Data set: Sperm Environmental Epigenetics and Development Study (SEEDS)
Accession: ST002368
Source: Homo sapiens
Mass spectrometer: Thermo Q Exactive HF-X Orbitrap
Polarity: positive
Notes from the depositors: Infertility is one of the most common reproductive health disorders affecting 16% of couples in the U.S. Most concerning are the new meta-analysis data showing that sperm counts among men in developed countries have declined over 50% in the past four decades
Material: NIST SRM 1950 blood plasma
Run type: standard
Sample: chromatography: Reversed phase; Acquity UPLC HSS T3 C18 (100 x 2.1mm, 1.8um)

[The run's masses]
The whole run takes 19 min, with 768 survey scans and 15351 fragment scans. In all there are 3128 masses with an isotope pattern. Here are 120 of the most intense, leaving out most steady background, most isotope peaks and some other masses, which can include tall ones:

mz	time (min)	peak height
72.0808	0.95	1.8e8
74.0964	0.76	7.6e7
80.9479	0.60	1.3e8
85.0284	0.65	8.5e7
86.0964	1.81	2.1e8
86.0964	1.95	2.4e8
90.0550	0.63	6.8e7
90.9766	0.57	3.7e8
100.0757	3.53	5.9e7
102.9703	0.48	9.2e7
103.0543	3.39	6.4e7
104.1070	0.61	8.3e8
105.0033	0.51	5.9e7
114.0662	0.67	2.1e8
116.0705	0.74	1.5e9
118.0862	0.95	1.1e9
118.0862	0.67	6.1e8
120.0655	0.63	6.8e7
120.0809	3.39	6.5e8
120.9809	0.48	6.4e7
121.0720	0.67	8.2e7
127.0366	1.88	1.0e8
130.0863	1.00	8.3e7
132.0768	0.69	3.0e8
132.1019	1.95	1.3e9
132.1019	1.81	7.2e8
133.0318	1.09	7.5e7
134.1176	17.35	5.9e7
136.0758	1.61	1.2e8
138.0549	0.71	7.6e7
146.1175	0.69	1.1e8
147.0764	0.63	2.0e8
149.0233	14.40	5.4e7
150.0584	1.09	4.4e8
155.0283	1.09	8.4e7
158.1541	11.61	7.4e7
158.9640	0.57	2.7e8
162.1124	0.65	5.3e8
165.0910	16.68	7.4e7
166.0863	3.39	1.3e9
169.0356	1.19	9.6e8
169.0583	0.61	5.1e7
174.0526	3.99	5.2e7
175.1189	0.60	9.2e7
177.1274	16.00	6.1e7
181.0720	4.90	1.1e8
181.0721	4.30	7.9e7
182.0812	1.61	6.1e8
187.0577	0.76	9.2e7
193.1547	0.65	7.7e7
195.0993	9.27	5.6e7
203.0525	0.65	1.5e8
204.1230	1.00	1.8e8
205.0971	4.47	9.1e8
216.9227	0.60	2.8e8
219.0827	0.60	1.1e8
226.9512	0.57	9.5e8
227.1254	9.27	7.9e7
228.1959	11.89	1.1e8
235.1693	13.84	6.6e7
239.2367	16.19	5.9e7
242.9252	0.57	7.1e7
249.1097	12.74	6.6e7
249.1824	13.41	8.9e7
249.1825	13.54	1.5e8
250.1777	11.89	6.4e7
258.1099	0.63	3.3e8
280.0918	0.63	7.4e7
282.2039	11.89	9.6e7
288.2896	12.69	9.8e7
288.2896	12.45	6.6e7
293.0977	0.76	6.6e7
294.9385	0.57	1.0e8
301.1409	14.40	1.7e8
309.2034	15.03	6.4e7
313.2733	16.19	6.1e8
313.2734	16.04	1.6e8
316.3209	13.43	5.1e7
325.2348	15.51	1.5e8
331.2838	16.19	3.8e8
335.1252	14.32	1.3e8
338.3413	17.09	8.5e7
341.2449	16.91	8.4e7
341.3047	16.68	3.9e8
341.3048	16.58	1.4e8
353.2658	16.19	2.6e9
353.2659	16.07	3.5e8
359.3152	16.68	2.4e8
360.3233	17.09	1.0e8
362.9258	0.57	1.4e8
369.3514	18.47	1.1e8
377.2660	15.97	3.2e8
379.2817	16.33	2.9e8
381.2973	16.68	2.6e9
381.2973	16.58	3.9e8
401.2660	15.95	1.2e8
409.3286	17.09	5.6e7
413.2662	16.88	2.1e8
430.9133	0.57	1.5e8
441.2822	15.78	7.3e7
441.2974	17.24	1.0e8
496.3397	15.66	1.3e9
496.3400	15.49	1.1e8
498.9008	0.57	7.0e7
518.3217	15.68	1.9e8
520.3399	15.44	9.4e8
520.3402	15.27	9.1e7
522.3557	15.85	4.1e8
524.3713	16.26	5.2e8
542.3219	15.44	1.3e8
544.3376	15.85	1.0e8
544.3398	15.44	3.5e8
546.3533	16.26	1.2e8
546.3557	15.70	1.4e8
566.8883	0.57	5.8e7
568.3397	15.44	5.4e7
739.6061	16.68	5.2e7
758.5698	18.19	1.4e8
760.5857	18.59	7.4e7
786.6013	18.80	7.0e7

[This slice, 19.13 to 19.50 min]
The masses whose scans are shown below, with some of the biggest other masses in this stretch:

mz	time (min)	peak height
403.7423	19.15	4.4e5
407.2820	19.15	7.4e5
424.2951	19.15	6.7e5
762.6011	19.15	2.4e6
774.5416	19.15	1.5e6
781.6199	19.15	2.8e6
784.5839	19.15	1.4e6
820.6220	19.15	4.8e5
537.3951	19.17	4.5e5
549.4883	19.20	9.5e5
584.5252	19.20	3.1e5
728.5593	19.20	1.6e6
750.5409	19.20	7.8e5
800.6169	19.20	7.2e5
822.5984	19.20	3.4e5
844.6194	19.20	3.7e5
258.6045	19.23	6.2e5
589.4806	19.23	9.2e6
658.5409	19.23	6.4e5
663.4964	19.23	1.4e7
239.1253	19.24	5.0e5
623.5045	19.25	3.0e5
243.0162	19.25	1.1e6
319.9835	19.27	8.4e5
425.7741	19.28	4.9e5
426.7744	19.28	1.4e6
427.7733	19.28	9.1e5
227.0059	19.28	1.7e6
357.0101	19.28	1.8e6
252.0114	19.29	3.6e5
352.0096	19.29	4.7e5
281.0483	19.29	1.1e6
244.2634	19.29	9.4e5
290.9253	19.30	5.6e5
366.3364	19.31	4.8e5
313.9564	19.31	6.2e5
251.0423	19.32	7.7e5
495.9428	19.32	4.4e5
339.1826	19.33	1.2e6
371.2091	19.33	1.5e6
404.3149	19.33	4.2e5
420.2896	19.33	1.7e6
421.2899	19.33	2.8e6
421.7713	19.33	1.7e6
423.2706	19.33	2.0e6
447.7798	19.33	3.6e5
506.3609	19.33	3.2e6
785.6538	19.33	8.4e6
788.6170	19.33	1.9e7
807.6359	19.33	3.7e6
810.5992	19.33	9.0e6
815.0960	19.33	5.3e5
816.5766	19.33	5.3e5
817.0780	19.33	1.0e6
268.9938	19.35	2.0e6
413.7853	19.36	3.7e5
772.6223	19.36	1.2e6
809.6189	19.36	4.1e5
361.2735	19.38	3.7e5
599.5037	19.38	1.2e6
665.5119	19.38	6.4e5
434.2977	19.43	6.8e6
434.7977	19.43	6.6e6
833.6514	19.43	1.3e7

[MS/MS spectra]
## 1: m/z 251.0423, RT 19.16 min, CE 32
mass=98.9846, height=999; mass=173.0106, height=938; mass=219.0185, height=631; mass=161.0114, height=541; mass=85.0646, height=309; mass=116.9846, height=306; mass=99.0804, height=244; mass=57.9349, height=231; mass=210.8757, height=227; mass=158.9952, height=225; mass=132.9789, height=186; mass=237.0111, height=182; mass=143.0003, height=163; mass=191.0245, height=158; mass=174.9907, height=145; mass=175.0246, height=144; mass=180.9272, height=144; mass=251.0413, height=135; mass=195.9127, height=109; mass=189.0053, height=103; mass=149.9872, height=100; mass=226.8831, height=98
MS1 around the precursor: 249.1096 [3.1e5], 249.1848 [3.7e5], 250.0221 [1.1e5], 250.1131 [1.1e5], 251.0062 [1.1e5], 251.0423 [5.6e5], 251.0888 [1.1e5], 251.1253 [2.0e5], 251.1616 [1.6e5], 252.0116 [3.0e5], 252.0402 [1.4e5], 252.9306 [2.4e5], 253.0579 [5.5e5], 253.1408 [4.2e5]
Fragments with one fitting formula: 99.0804 C6H11O+, 85.0646 C5H9O+. No confident formula. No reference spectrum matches. The spectrum may be mixed.

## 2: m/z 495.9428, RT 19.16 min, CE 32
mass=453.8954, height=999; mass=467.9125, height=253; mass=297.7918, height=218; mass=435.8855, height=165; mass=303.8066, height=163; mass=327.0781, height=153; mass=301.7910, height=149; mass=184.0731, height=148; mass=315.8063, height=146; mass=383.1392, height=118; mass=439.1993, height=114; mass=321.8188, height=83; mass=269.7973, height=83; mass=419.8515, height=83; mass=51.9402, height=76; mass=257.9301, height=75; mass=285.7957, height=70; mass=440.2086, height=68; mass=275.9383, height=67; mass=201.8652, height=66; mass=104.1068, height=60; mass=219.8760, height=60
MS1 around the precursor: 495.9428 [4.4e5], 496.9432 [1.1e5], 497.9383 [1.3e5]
Reads as inorganic or metal-containing ion. Estimated probability 0.80.

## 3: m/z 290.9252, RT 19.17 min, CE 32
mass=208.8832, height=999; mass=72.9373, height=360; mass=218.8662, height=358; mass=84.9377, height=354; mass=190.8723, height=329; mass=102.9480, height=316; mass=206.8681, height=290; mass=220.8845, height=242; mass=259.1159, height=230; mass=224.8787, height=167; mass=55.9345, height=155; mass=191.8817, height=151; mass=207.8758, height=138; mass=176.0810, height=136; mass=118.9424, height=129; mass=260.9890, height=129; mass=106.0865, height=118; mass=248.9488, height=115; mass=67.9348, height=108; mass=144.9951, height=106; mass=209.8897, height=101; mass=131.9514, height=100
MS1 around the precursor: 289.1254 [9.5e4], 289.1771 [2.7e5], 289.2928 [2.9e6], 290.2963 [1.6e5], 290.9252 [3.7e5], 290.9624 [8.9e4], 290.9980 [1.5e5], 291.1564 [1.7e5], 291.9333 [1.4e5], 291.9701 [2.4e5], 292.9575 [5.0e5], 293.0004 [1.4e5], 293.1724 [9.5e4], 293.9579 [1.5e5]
Reads as inorganic or metal-containing ion. Estimated probability 0.80. The spectrum may be mixed.

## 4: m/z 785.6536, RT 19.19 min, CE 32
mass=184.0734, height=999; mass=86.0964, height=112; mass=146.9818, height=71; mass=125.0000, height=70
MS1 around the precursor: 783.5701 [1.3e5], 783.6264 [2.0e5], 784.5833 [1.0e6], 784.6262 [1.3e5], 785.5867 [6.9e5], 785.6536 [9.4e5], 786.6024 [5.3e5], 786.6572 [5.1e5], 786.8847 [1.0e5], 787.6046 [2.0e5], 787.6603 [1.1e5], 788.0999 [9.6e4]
[M+H]+ of SM 40:2;O2, C45H89N2O6P. Estimated probability 0.96.
Peak formulas, by exact mass: m/z 86.0964 C5H12N+; m/z 125.0000 C2H6O4P+; m/z 184.0734 C5H15NO4P+

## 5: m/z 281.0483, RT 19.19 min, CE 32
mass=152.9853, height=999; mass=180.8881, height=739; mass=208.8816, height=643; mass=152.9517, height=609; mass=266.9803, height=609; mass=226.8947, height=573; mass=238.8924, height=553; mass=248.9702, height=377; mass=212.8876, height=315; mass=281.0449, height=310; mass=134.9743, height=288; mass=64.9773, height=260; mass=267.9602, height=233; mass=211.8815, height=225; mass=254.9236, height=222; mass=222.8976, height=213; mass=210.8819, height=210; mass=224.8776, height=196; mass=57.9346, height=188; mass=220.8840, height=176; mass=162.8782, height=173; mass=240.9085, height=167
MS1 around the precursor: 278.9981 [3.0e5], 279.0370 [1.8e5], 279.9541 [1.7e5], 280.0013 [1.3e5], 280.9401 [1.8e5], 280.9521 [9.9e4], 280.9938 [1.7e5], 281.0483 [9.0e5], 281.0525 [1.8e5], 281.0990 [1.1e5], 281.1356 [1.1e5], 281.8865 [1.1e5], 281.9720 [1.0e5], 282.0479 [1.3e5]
Reads as inorganic or metal-containing ion. Estimated probability 0.80.

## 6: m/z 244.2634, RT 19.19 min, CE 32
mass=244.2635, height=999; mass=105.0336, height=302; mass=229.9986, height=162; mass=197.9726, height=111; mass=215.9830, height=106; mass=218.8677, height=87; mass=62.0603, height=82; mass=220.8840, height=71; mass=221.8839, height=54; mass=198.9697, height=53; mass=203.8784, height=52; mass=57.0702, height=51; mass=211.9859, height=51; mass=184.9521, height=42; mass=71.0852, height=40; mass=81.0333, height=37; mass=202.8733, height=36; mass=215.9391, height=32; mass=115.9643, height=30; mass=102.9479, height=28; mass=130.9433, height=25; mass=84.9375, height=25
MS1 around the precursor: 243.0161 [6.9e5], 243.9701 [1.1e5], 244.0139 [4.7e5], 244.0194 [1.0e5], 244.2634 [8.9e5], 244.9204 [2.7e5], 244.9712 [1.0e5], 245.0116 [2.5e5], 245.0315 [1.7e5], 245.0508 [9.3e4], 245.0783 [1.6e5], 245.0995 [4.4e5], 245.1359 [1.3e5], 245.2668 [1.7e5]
Ion C15H34NO+, likely [M+H]+ of C15H33NO; structure open. The spectrum may be mixed.

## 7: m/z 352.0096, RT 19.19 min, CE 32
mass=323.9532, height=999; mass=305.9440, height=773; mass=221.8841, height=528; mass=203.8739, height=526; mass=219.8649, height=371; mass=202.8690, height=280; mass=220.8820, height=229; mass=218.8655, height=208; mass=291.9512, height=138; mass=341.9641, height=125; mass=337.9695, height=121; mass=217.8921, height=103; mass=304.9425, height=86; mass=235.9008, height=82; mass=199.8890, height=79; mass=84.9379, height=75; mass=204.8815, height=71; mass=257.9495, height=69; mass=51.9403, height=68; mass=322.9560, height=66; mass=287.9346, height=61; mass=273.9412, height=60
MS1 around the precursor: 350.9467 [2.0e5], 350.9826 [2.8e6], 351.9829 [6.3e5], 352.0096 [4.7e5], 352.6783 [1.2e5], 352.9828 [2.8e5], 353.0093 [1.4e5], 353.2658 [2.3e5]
Reads as inorganic or metal-containing ion. Estimated probability 0.80. The spectrum may be mixed.

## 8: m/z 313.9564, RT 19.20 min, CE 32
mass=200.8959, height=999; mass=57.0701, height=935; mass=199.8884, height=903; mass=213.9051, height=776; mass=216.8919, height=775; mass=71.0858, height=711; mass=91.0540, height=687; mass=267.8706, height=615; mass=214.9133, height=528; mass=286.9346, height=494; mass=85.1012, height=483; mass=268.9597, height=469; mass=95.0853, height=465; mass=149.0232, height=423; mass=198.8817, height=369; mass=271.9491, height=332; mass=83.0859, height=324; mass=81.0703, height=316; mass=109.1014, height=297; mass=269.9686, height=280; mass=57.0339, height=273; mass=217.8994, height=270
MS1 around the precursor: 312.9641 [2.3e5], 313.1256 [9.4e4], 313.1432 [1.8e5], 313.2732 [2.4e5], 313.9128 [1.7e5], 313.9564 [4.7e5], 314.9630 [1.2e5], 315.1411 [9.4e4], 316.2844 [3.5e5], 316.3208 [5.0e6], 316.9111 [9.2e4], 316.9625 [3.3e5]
Reads as inorganic or metal-containing ion. Estimated probability 0.80.

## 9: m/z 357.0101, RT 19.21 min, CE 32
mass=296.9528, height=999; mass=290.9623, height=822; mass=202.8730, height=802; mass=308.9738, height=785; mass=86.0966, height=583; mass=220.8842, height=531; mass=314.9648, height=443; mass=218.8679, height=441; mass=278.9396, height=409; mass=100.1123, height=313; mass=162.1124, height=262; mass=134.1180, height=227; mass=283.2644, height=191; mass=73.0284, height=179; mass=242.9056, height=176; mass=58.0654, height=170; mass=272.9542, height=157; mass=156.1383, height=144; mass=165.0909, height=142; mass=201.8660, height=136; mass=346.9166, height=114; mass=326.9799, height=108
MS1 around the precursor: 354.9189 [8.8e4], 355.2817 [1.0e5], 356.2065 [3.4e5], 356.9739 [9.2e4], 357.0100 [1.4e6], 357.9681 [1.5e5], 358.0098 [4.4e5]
Reads as inorganic or metal-containing ion. Estimated probability 0.80.

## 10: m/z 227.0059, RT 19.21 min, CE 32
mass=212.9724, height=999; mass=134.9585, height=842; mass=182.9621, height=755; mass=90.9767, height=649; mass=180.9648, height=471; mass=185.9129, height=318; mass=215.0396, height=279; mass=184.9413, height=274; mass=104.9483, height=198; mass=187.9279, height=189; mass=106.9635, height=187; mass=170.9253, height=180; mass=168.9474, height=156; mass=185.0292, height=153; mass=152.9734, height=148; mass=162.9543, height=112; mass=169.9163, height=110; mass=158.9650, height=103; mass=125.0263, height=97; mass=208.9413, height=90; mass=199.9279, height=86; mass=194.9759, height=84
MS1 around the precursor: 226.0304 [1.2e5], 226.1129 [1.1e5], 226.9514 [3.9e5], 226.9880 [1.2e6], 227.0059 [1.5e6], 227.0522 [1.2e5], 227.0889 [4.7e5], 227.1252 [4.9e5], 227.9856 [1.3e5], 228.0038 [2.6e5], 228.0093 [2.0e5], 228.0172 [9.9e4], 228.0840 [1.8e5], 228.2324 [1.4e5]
Reads as inorganic or metal-containing ion. Estimated probability 0.80. The spectrum may be mixed.

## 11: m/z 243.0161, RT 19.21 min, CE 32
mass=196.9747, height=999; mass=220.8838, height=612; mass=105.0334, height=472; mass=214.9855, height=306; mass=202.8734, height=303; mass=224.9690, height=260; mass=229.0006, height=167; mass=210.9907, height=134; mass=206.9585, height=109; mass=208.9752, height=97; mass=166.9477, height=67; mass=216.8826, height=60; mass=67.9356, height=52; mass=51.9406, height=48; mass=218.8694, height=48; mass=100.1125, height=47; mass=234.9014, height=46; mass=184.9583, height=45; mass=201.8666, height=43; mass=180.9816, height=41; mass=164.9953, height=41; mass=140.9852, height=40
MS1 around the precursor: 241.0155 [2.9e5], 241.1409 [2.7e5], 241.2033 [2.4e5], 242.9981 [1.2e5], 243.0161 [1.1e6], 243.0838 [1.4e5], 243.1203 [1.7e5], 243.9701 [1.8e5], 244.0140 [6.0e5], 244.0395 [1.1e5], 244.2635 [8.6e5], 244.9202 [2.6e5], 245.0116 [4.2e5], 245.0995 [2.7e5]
Reads as inorganic or metal-containing ion. Estimated probability 0.80.

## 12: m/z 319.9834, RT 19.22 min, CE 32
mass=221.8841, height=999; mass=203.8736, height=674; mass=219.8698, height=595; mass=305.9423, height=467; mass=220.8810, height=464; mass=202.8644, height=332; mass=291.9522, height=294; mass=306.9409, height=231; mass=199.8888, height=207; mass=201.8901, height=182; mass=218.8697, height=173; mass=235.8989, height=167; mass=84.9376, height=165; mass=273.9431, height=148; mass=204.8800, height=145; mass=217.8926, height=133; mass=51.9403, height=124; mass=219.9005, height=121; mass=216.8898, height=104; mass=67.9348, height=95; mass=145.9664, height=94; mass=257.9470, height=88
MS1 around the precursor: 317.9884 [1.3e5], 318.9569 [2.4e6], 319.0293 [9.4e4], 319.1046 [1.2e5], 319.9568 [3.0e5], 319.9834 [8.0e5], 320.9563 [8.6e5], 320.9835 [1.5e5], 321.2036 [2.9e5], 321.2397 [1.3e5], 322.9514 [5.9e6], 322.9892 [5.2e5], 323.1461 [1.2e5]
Reads as inorganic or metal-containing ion. Estimated probability 0.80.

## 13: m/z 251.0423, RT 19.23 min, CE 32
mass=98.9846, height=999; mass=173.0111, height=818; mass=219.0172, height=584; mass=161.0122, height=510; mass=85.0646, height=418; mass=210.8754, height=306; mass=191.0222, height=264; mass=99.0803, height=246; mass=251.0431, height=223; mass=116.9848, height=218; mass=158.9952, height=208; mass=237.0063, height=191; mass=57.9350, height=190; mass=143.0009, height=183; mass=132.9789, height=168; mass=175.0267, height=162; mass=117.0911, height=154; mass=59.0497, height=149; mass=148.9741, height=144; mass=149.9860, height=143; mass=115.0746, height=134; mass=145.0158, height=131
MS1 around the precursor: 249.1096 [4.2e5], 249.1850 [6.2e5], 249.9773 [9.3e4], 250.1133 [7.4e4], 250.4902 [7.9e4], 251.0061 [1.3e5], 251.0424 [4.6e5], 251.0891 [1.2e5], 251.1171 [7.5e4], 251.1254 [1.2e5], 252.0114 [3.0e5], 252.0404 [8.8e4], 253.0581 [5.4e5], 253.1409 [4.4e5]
Neutral losses: CH4O to 219.0172. Fragments with one fitting formula: 99.0803 C6H11O+, 85.0646 C5H9O+, 59.0497 C3H7O+. No confident formula. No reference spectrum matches. The spectrum may be mixed.

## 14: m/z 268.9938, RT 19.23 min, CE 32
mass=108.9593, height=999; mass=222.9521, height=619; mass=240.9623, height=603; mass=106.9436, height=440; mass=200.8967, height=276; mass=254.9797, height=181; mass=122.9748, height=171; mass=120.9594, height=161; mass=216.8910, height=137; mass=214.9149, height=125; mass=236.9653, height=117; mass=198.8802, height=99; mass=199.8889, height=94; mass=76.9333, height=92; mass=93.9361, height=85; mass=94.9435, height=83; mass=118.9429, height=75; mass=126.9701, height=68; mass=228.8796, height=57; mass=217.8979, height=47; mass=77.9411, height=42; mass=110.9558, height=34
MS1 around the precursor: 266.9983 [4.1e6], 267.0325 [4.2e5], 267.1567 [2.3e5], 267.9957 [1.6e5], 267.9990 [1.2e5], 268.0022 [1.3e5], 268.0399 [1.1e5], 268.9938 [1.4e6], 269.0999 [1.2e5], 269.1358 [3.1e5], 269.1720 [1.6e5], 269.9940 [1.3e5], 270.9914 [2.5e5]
Reads as inorganic or metal-containing ion. Estimated probability 0.80.

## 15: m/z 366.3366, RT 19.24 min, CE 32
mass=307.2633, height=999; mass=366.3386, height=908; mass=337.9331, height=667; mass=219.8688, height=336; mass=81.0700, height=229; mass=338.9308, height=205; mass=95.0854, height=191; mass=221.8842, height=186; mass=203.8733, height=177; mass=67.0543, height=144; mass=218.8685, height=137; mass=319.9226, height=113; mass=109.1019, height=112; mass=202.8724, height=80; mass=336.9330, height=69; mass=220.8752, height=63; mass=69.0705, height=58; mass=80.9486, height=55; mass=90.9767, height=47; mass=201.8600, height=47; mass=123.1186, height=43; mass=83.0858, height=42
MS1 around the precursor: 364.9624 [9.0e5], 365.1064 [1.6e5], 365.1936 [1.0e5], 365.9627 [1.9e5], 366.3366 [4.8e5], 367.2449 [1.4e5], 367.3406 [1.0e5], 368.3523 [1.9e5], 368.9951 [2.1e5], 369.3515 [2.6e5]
Ion C23H44NO2+, likely [M]+ of C23H44NO2; structure open.

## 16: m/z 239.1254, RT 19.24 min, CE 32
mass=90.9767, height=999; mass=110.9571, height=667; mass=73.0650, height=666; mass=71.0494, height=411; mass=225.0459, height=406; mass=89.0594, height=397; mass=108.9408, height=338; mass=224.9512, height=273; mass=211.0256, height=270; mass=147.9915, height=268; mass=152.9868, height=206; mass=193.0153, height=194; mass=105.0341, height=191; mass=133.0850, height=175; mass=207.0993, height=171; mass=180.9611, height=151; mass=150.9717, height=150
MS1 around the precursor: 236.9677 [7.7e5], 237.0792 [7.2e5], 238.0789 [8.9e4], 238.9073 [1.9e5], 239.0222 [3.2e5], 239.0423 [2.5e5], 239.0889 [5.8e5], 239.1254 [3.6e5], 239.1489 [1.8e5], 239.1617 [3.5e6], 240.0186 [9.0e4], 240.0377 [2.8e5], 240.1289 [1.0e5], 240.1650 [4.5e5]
Fragments with one fitting formula: 89.0594 C4H9O2+, 73.0650 C4H9O+, 71.0494 C4H7O+. Often a marker: 89.0594 (polyethylene glycol unit); isomers are possible. No confident formula. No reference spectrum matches. The spectrum may be mixed.

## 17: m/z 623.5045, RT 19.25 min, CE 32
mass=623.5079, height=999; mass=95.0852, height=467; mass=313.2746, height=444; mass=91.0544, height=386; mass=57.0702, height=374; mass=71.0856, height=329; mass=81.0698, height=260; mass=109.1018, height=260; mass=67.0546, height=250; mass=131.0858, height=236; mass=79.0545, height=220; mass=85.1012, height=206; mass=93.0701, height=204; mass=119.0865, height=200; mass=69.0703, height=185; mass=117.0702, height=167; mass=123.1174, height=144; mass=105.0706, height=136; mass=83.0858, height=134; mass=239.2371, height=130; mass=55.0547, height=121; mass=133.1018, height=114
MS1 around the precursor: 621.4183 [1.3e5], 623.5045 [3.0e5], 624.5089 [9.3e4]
Tentative formulas, best first: C41H67O4+, score 0.51. Assuming C41H67O4+: peaks explained: 313.2746 C19H37O3+, 239.2371 C16H31O+, 133.1018 C10H13+, 131.0858 C10H11+, 123.1174 C9H15+, 119.0865 C9H11+, 117.0702 C9H9+, 109.1018 C8H13+, 105.0706 C8H9+, 95.0852 C7H11+, 93.0701 C7H9+, 91.0544 C7H7+, 85.1012 C6H13+, 83.0858 C6H11+, 81.0698 C6H9+, 79.0545 C6H7+, 71.0856 C5H11+, 69.0703 C5H9+, 67.0546 C5H7+, 57.0702 C4H9+, 55.0547 C4H7+. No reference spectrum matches.

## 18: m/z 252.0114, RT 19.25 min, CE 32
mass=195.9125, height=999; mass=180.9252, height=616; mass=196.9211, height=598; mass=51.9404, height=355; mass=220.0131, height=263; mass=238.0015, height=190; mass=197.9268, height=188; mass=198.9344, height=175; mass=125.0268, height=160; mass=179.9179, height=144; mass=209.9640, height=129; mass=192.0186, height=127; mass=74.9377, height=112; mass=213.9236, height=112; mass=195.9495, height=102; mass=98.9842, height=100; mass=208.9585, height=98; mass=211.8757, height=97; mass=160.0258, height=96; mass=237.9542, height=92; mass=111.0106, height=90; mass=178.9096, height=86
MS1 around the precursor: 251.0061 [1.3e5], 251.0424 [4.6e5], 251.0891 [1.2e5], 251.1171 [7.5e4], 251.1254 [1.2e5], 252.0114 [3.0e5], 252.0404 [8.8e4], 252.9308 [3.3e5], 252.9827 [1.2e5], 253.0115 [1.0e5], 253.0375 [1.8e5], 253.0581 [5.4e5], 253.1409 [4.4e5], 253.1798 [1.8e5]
Reads as inorganic or metal-containing ion. Estimated probability 0.80.

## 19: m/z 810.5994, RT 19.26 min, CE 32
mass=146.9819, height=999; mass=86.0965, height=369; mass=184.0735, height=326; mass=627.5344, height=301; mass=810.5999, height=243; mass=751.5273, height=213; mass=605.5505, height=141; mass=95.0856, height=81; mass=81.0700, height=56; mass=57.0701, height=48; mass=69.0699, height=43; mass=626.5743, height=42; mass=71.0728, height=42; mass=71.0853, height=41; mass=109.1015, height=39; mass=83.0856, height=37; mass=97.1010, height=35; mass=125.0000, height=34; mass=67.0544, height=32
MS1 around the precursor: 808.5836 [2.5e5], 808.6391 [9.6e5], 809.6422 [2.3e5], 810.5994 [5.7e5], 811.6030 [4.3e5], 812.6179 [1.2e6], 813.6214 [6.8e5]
Neutral losses: C3H9N to 751.5273. Fragments with one fitting formula: 95.0856 C7H11+, 86.0965 C5H12N+, 81.0700 C6H9+. No confident formula. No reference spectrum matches. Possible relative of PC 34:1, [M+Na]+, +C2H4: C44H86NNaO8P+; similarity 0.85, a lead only.

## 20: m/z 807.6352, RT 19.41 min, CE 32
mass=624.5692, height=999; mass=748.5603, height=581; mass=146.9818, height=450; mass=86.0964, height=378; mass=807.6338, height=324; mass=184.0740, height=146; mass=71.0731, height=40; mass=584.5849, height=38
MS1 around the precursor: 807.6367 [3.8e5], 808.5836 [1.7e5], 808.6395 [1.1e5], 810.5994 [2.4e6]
This mass peaks at the same time as that of scan 4, and the two masses fit one molecule, C45H89N2O6P, as [M+H]+ there and [M+Na]+ here. [M+Na]+ of SM 40:2;O2, C45H89N2O6P. Estimated probability 0.92.
Peak formulas, by exact mass: m/z 86.0964 C5H12N+; m/z 146.9818 C2H5NaO4P+; m/z 624.5692 C40H75NNaO2+; m/z 748.5603 C42H80NNaO6P+ (C3H9N lost); m/z 807.6338 C45H89N2NaO6P+ precursor

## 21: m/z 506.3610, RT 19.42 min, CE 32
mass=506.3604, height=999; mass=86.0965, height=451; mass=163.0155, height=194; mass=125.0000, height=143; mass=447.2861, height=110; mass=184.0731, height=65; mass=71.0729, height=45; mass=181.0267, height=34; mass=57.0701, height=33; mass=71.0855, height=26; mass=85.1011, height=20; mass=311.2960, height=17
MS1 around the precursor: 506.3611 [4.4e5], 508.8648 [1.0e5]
The ion is C26H53NO6P+. Estimated probability 1.00.
Peak formulas, by exact mass: m/z 57.0701 C4H9+; m/z 71.0855 C5H11+; m/z 85.1011 C6H13+; m/z 86.0965 C5H12N+; m/z 125.0000 C2H6O4P+; m/z 163.0155 C5H8O4P+; m/z 181.0267 C5H10O5P+; m/z 184.0731 C5H15NO4P+; m/z 447.2861 C23H44O6P+ (C3H9N lost); m/z 506.3604 C26H53NO6P+ precursor

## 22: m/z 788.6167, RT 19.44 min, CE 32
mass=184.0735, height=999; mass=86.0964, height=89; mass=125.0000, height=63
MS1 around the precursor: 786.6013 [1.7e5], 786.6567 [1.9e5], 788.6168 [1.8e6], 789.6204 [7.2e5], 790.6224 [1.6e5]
[M+H]+ of PC 36:1, C44H86NO8P. Estimated probability 0.96.
Peak formulas, by exact mass: m/z 86.0964 C5H12N+; m/z 125.0000 C2H6O4P+; m/z 184.0735 C5H15NO4P+

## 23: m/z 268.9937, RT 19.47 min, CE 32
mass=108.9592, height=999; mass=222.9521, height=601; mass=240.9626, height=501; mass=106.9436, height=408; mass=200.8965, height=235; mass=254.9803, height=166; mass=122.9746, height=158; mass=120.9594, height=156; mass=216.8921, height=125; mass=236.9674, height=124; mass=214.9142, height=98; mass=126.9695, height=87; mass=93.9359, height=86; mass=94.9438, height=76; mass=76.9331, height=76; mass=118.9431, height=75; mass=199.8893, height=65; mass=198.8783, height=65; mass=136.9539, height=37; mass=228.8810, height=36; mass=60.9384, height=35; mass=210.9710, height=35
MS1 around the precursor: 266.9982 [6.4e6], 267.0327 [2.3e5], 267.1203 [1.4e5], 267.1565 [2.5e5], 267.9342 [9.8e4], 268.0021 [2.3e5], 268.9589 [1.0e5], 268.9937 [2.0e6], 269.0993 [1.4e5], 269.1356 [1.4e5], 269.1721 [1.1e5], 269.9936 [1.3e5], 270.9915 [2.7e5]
Reads as inorganic or metal-containing ion. Estimated probability 0.80.

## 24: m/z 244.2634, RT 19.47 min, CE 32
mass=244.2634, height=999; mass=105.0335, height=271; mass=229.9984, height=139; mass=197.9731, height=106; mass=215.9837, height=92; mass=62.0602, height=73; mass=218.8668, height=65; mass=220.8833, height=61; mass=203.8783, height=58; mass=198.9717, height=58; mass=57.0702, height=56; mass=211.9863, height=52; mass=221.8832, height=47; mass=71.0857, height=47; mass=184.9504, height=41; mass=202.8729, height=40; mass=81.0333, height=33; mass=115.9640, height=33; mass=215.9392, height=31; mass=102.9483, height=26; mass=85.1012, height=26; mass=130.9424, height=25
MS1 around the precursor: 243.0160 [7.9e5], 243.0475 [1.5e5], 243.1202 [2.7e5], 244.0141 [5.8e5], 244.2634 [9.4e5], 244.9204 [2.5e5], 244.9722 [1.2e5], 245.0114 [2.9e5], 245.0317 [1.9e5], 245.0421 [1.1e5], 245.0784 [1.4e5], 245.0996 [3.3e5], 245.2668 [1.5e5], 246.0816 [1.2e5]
Ion C15H34NO+, likely [M+H]+ of C15H33NO; structure open. The spectrum may be mixed.

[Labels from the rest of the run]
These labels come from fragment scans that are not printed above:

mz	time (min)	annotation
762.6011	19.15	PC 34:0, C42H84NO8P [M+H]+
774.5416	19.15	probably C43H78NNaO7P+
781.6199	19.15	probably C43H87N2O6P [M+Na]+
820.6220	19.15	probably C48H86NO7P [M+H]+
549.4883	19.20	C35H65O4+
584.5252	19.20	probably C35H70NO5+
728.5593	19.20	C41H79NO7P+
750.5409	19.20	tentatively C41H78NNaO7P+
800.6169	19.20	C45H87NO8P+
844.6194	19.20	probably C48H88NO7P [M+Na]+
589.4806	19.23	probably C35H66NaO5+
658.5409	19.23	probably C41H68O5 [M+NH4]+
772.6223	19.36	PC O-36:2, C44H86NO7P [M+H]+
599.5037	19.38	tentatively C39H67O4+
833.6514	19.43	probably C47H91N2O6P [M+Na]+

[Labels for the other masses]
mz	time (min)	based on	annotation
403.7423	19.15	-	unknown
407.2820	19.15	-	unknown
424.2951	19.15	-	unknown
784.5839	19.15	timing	probably [M+Na]+ of the molecule that gives 762.6011 (PC 34:0)
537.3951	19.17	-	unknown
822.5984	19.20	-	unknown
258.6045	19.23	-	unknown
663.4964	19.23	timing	probably [M+Na]+ of the molecule that gives 658.5409 (C41H68O5)
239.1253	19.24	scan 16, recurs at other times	unknown (perhaps background, or a peak's tail)
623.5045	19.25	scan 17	unknown
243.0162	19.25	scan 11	probably an inorganic or metal-containing ion
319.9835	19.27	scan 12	probably an inorganic or metal-containing ion
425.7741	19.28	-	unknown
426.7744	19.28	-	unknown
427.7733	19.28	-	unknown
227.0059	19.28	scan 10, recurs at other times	probably an inorganic or metal-containing ion (perhaps background, or a peak's tail)
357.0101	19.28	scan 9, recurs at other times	probably an inorganic or metal-containing ion (perhaps background, or a peak's tail)
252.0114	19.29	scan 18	probably an inorganic or metal-containing ion
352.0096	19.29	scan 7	probably an inorganic or metal-containing ion
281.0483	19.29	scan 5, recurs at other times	probably an inorganic or metal-containing ion (perhaps background, or a peak's tail)
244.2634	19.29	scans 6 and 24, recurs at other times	probably C15H33NO [M+H]+ (the spectrum may be mixed) (perhaps background, or a peak's tail)
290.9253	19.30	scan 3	probably an inorganic or metal-containing ion
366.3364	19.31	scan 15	probably C23H44NO2 [M]+
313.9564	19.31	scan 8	probably an inorganic or metal-containing ion
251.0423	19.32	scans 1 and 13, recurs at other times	unknown (perhaps background, or a peak's tail)
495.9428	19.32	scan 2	probably an inorganic or metal-containing ion
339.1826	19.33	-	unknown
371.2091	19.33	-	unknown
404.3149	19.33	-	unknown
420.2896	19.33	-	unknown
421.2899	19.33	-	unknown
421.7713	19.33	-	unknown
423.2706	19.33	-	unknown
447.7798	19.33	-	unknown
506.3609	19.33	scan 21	C26H53NO6P+
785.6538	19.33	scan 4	SM 40:2;O2, C45H89N2O6P [M+H]+
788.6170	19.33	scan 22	PC 36:1, C44H86NO8P [M+H]+
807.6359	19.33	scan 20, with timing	probably [M+Na]+ of the molecule that gives 785.6538 (SM 40:2;O2)
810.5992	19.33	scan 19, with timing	probably [M+Na]+ of the molecule that gives 788.6170 (PC 36:1)
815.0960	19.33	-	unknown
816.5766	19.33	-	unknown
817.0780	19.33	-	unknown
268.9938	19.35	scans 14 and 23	probably an inorganic or metal-containing ion
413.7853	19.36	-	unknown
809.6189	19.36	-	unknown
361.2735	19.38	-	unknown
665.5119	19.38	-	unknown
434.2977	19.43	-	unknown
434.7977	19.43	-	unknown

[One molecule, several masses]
- At 19.15 min, 2 masses probably come from one molecule, PC 34:0 (C42H84NO8P): 762.6011 [M+H]+ and 784.5839 [M+Na]+.
- At 19.23 min, 2 masses probably come from one molecule, C41H68O5: 658.5409 [M+NH4]+ and 663.4964 [M+Na]+.
- At 19.33 min, 2 masses probably come from one molecule, PC 36:1 (C44H86NO8P): 788.6170 [M+H]+ and 810.5992 [M+Na]+.
- At 19.33 min, 2 masses probably come from one molecule, SM 40:2;O2 (C45H89N2O6P): 785.6538 [M+H]+ and 807.6359 [M+Na]+.